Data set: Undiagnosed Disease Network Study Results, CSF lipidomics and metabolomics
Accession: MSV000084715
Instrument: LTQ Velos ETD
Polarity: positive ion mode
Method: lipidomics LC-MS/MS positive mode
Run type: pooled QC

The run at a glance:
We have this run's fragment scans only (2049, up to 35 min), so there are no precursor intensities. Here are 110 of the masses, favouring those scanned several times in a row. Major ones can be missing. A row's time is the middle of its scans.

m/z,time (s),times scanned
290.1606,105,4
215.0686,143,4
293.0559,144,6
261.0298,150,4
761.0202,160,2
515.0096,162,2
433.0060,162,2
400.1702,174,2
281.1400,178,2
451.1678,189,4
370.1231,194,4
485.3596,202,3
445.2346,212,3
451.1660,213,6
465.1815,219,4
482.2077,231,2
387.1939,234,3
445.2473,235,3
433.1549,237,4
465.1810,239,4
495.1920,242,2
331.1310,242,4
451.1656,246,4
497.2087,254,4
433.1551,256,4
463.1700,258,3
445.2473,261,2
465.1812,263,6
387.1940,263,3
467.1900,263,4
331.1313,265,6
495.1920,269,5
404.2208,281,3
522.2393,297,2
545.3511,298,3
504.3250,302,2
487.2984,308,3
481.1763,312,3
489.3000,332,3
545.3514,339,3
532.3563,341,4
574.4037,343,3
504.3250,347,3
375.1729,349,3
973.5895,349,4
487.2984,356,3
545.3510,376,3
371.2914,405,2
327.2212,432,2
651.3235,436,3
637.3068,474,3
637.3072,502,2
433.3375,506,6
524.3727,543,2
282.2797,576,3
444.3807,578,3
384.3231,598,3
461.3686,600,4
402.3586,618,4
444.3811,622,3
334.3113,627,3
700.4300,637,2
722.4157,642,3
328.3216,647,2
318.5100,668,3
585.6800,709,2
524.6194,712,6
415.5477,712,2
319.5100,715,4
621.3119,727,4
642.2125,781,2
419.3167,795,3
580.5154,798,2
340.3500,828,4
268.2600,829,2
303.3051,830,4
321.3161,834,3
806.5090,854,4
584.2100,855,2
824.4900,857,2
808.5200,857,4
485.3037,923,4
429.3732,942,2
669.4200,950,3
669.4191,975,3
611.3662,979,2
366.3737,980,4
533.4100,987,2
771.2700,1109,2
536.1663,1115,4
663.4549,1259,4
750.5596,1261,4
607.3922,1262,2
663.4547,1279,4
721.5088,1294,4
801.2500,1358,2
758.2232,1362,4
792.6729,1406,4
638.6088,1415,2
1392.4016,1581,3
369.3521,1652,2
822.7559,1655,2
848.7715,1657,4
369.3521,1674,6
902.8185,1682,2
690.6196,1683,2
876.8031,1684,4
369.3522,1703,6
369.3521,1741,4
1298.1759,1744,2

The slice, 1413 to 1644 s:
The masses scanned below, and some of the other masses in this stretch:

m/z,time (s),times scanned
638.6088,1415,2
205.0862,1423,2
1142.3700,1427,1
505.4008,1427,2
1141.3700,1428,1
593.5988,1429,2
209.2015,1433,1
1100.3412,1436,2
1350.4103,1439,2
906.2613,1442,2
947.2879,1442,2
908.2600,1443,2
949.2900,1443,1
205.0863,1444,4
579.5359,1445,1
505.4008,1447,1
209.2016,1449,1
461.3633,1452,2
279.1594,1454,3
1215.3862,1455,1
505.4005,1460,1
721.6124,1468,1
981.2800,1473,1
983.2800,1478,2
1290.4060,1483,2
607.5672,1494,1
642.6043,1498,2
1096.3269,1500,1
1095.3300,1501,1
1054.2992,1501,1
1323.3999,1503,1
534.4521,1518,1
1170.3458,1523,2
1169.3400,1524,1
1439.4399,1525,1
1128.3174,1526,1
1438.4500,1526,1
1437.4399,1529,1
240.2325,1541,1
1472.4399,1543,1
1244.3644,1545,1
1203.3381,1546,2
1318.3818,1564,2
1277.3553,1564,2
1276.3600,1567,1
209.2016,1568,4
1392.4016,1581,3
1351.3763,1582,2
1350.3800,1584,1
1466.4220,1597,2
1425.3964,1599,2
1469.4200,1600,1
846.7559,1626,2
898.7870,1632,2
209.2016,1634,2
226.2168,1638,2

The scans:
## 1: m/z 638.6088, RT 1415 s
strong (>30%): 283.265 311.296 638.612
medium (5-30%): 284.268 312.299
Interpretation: Best ion formula, uncertain: C40H80NO4+.
Fragment ions: 638.612 C40H80NO4+ precursor; 311.296 C20H39O2+; 283.265 C18H35O2+

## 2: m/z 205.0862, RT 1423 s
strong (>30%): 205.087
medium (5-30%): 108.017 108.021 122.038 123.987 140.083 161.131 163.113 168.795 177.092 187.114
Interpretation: Best ion formula, uncertain: C12H13O3+. This scan alone may not settle the call.

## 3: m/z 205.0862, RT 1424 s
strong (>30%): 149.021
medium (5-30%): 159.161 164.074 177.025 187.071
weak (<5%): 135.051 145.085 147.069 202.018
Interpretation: Best ion formula, uncertain: C12H13O3+. Much of the strong signal is not assigned to this ion.

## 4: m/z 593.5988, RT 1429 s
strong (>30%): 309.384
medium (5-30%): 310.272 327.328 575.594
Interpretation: Best ion formula, uncertain: C38H77N2O2+. Much of the strong signal is not assigned to this ion.

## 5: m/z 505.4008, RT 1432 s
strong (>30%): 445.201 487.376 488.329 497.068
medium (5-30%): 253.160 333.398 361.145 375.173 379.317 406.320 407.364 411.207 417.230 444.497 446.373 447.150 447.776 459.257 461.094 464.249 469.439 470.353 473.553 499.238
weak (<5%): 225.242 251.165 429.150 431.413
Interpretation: Best ion formula, uncertain: C30H53N2O4+. This scan alone may not settle the call.

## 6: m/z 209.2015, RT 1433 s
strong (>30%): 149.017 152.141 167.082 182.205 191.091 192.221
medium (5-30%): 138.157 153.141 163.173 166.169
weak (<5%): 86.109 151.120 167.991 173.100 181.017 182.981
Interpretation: The ion is C13H25N2+. This scan alone may not settle the call. Much of the strong signal is not assigned to this ion.

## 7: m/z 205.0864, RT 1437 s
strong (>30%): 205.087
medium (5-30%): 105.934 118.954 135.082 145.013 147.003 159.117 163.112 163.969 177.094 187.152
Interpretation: The ion is C12H13O3+. This scan alone may not settle the call.

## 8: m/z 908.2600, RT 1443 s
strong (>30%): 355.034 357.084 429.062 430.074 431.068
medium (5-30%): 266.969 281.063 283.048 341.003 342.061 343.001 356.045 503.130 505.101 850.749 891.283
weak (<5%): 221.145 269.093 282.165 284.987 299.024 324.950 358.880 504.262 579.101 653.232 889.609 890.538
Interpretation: Reads as siloxane background ion. This scan alone may not settle the call.

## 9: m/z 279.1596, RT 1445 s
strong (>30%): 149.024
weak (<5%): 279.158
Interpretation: Ion C16H23O4+, likely [M+H]+ of C16H22O4; structure open.
Structure candidates for C16H22O4 [M+H]+, most likely first: Dibutyl phthalate, CCCCOC(=O)c1ccccc1C(=O)OCCCC, p=0.30; Diisobutyl phthalate, CC(C)COC(=O)c1ccccc1C(=O)OCC(C)C, p=0.08; Octyl hydrogen phthalate, CCCCCCCCOC(=O)c1ccccc1C(=O)O, p=0.07; something else, p=0.55
Fragment ions: 279.158 C16H23O4+ precursor; 149.024 C8H5O3+ loss of C8H18O

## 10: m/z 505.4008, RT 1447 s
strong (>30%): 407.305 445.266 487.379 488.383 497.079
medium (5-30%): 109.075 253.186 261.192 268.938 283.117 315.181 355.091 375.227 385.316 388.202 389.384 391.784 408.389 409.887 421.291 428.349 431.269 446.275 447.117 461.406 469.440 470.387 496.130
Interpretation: Best ion formula, uncertain: C30H53N2O4+.

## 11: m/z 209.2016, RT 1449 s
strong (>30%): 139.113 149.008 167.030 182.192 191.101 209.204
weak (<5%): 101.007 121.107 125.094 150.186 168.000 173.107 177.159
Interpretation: Best ion formula, uncertain: C13H25N2+.

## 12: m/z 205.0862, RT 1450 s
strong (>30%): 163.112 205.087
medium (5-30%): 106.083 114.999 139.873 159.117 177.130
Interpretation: Best ion formula, uncertain: C12H13O3+. This scan alone may not settle the call.

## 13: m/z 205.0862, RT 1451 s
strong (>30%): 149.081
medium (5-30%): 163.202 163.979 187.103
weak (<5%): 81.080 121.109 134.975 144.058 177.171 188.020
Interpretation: Best ion formula, uncertain: C12H13O3+. This scan alone may not settle the call. Much of the strong signal is not assigned to this ion.

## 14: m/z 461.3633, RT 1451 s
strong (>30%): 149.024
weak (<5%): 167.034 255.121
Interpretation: Ion C29H49O4+, likely [M+H]+ of C29H48O4; structure open.
Structure candidates for C29H48O4 [M+H]+, most likely first: 1-O-decyl 2-O-undecyl benzene-1,2-dicarboxylate, CCCCCCCCCCCOC(=O)c1ccccc1C(=O)OCCCCCCCCCC, p=0.16; 2-henicosoxycarbonylbenzoic acid, CCCCCCCCCCCCCCCCCCCCCOC(=O)c1ccccc1C(=O)O, p=0.10; 2-O-heptan-2-yl 1-O-tetradecyl benzene-1,2-dicarboxylate, CCCCCCCCCCCCCCOC(=O)c1ccccc1C(=O)OC(C)CCCCC, p=0.03; something else, p=0.71
Fragment ions: 149.024 C8H5O3+

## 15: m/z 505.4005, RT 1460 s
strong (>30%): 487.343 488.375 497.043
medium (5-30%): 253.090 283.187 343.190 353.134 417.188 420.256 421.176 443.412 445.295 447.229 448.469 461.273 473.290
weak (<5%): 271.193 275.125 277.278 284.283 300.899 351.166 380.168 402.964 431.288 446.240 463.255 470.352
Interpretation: Best ion formula, uncertain: C30H53N2O4+. This scan alone may not settle the call.

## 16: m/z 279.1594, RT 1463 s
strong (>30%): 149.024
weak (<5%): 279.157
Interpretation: Ion C16H23O4+, likely [M+H]+ of C16H22O4; structure open. Class: Benzene and substituted derivatives.
Fragment ions: 279.157 C16H23O4+ precursor; 149.024 C8H5O3+ loss of C8H18O

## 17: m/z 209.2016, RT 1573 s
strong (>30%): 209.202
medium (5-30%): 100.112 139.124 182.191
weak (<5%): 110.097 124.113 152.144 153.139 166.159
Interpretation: Ion C13H25N2+, likely [M+H]+ of C13H24N2; structure open.
Fragment ions: 209.202 C13H25N2+ precursor; 182.191 C12H24N+ loss of HCN; 166.159 C11H20N+ loss of C2H5N; 153.139 C9H17N2+ loss of C4H8; 152.144 C10H18N+ loss of C3H7N; 139.124 C8H15N2+ loss of C5H10; 124.113 C8H14N+ loss of C5H11N; 100.112 C6H14N+ loss of C7H11N

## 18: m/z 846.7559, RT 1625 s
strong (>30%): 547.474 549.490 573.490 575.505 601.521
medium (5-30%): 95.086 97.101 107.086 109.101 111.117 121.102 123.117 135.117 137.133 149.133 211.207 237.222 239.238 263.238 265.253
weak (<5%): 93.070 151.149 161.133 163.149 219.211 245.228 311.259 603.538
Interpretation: [M+NH4]+ of TG 50:3, C53H96O6 (rule-based lipid annotation). Only the total of carbons and double bonds is known.
Fragment ions: 601.521 C39H69O4+; 575.505 C37H67O4+; 573.490 C37H65O4+; 549.490 C35H65O4+; 547.474 C35H63O4+; 265.253 C18H33O+; 263.238 C18H31O+; 245.228 C18H29+; 239.238 C16H31O+; 237.222 C16H29O+; 219.211 C16H27+; 211.207 C14H27O+; 163.149 C12H19+; 149.133 C11H17+; 137.133 C10H17+; 135.117 C10H15+; 123.117 C9H15+; 121.102 C9H13+; 111.117 C8H15+; 109.101 C8H13+; 107.086 C8H11+; 97.101 C7H13+; 95.086 C7H11+; 93.070 C7H9+

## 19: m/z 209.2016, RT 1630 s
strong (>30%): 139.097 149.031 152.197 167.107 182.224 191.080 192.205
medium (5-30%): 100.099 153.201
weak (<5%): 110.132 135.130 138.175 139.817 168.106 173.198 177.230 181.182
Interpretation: The ion is C13H25N2+. This scan alone may not settle the call. Much of the strong signal is not assigned to this ion.

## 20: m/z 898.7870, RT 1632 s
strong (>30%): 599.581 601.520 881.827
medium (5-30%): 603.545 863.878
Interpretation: Best ion formula, uncertain: C57H104NO6+. Much of the strong signal is not assigned to this ion.

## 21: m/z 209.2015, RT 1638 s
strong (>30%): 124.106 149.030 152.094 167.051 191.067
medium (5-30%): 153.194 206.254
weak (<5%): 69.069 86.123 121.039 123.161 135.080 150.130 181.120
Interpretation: The ion is C13H25N2+. This scan alone may not settle the call.

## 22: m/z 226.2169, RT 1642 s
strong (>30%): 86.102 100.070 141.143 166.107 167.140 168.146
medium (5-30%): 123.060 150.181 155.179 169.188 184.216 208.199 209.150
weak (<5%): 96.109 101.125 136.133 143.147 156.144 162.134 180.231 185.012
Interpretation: Best ion formula, uncertain: C14H28NO+. This scan alone may not settle the call. Much of the strong signal is not assigned to this ion.

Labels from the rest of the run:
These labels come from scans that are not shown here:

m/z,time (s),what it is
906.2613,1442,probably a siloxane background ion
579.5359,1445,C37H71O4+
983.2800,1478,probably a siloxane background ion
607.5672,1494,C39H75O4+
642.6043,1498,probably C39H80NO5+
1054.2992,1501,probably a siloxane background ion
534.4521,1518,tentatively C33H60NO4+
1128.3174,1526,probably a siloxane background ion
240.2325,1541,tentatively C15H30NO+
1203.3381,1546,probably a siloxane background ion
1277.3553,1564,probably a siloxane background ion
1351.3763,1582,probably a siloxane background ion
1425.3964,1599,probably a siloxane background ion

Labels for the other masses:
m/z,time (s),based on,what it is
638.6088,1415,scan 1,tentatively C40H80NO4+
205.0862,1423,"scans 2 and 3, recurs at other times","tentatively C12H13O3+ (perhaps background, or a peak's tail)"
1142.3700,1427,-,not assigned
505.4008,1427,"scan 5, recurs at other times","tentatively C30H53N2O4+ (perhaps background, or a peak's tail)"
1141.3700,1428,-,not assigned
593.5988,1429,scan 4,tentatively C38H77N2O2+ (the spectrum may be mixed)
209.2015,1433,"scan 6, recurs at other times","probably C13H25N2+ (the spectrum may be mixed) (perhaps background, or a peak's tail)"
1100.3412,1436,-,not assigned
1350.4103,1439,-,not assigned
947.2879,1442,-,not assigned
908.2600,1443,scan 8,probably a siloxane background ion
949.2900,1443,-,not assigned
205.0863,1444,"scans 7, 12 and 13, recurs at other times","probably C12H13O3+ (perhaps background, or a peak's tail)"
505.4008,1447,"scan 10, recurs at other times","tentatively C30H53N2O4+ (perhaps background, or a peak's tail)"
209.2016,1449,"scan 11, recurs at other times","tentatively C13H25N2+ (perhaps background, or a peak's tail)"
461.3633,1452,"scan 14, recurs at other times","probably C29H48O4 [M+H]+ (perhaps background, or a peak's tail)"
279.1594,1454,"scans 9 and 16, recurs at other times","probably C16H22O4 [M+H]+ (perhaps background, or a peak's tail)"
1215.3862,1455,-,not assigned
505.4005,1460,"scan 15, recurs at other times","tentatively C30H53N2O4+ (perhaps background, or a peak's tail)"
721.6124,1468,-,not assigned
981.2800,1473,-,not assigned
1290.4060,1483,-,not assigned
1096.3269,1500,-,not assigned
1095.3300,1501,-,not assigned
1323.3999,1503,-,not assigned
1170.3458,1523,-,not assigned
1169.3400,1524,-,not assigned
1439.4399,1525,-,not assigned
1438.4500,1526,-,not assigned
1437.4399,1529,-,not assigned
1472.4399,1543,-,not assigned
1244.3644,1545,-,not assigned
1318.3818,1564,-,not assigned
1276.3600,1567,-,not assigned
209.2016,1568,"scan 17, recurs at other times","probably C13H24N2 [M+H]+ (perhaps background, or a peak's tail)"
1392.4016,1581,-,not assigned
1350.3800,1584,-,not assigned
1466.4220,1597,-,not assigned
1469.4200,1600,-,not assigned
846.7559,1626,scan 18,"TG 50:3, C53H96O6 [M+NH4]+"
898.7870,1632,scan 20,tentatively C57H104NO6+ (the spectrum may be mixed)
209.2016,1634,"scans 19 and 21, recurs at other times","probably C13H25N2+ (the spectrum may be mixed) (perhaps background, or a peak's tail)"
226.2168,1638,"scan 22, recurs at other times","tentatively C14H28NO+ (the spectrum may be mixed) (perhaps background, or a peak's tail)"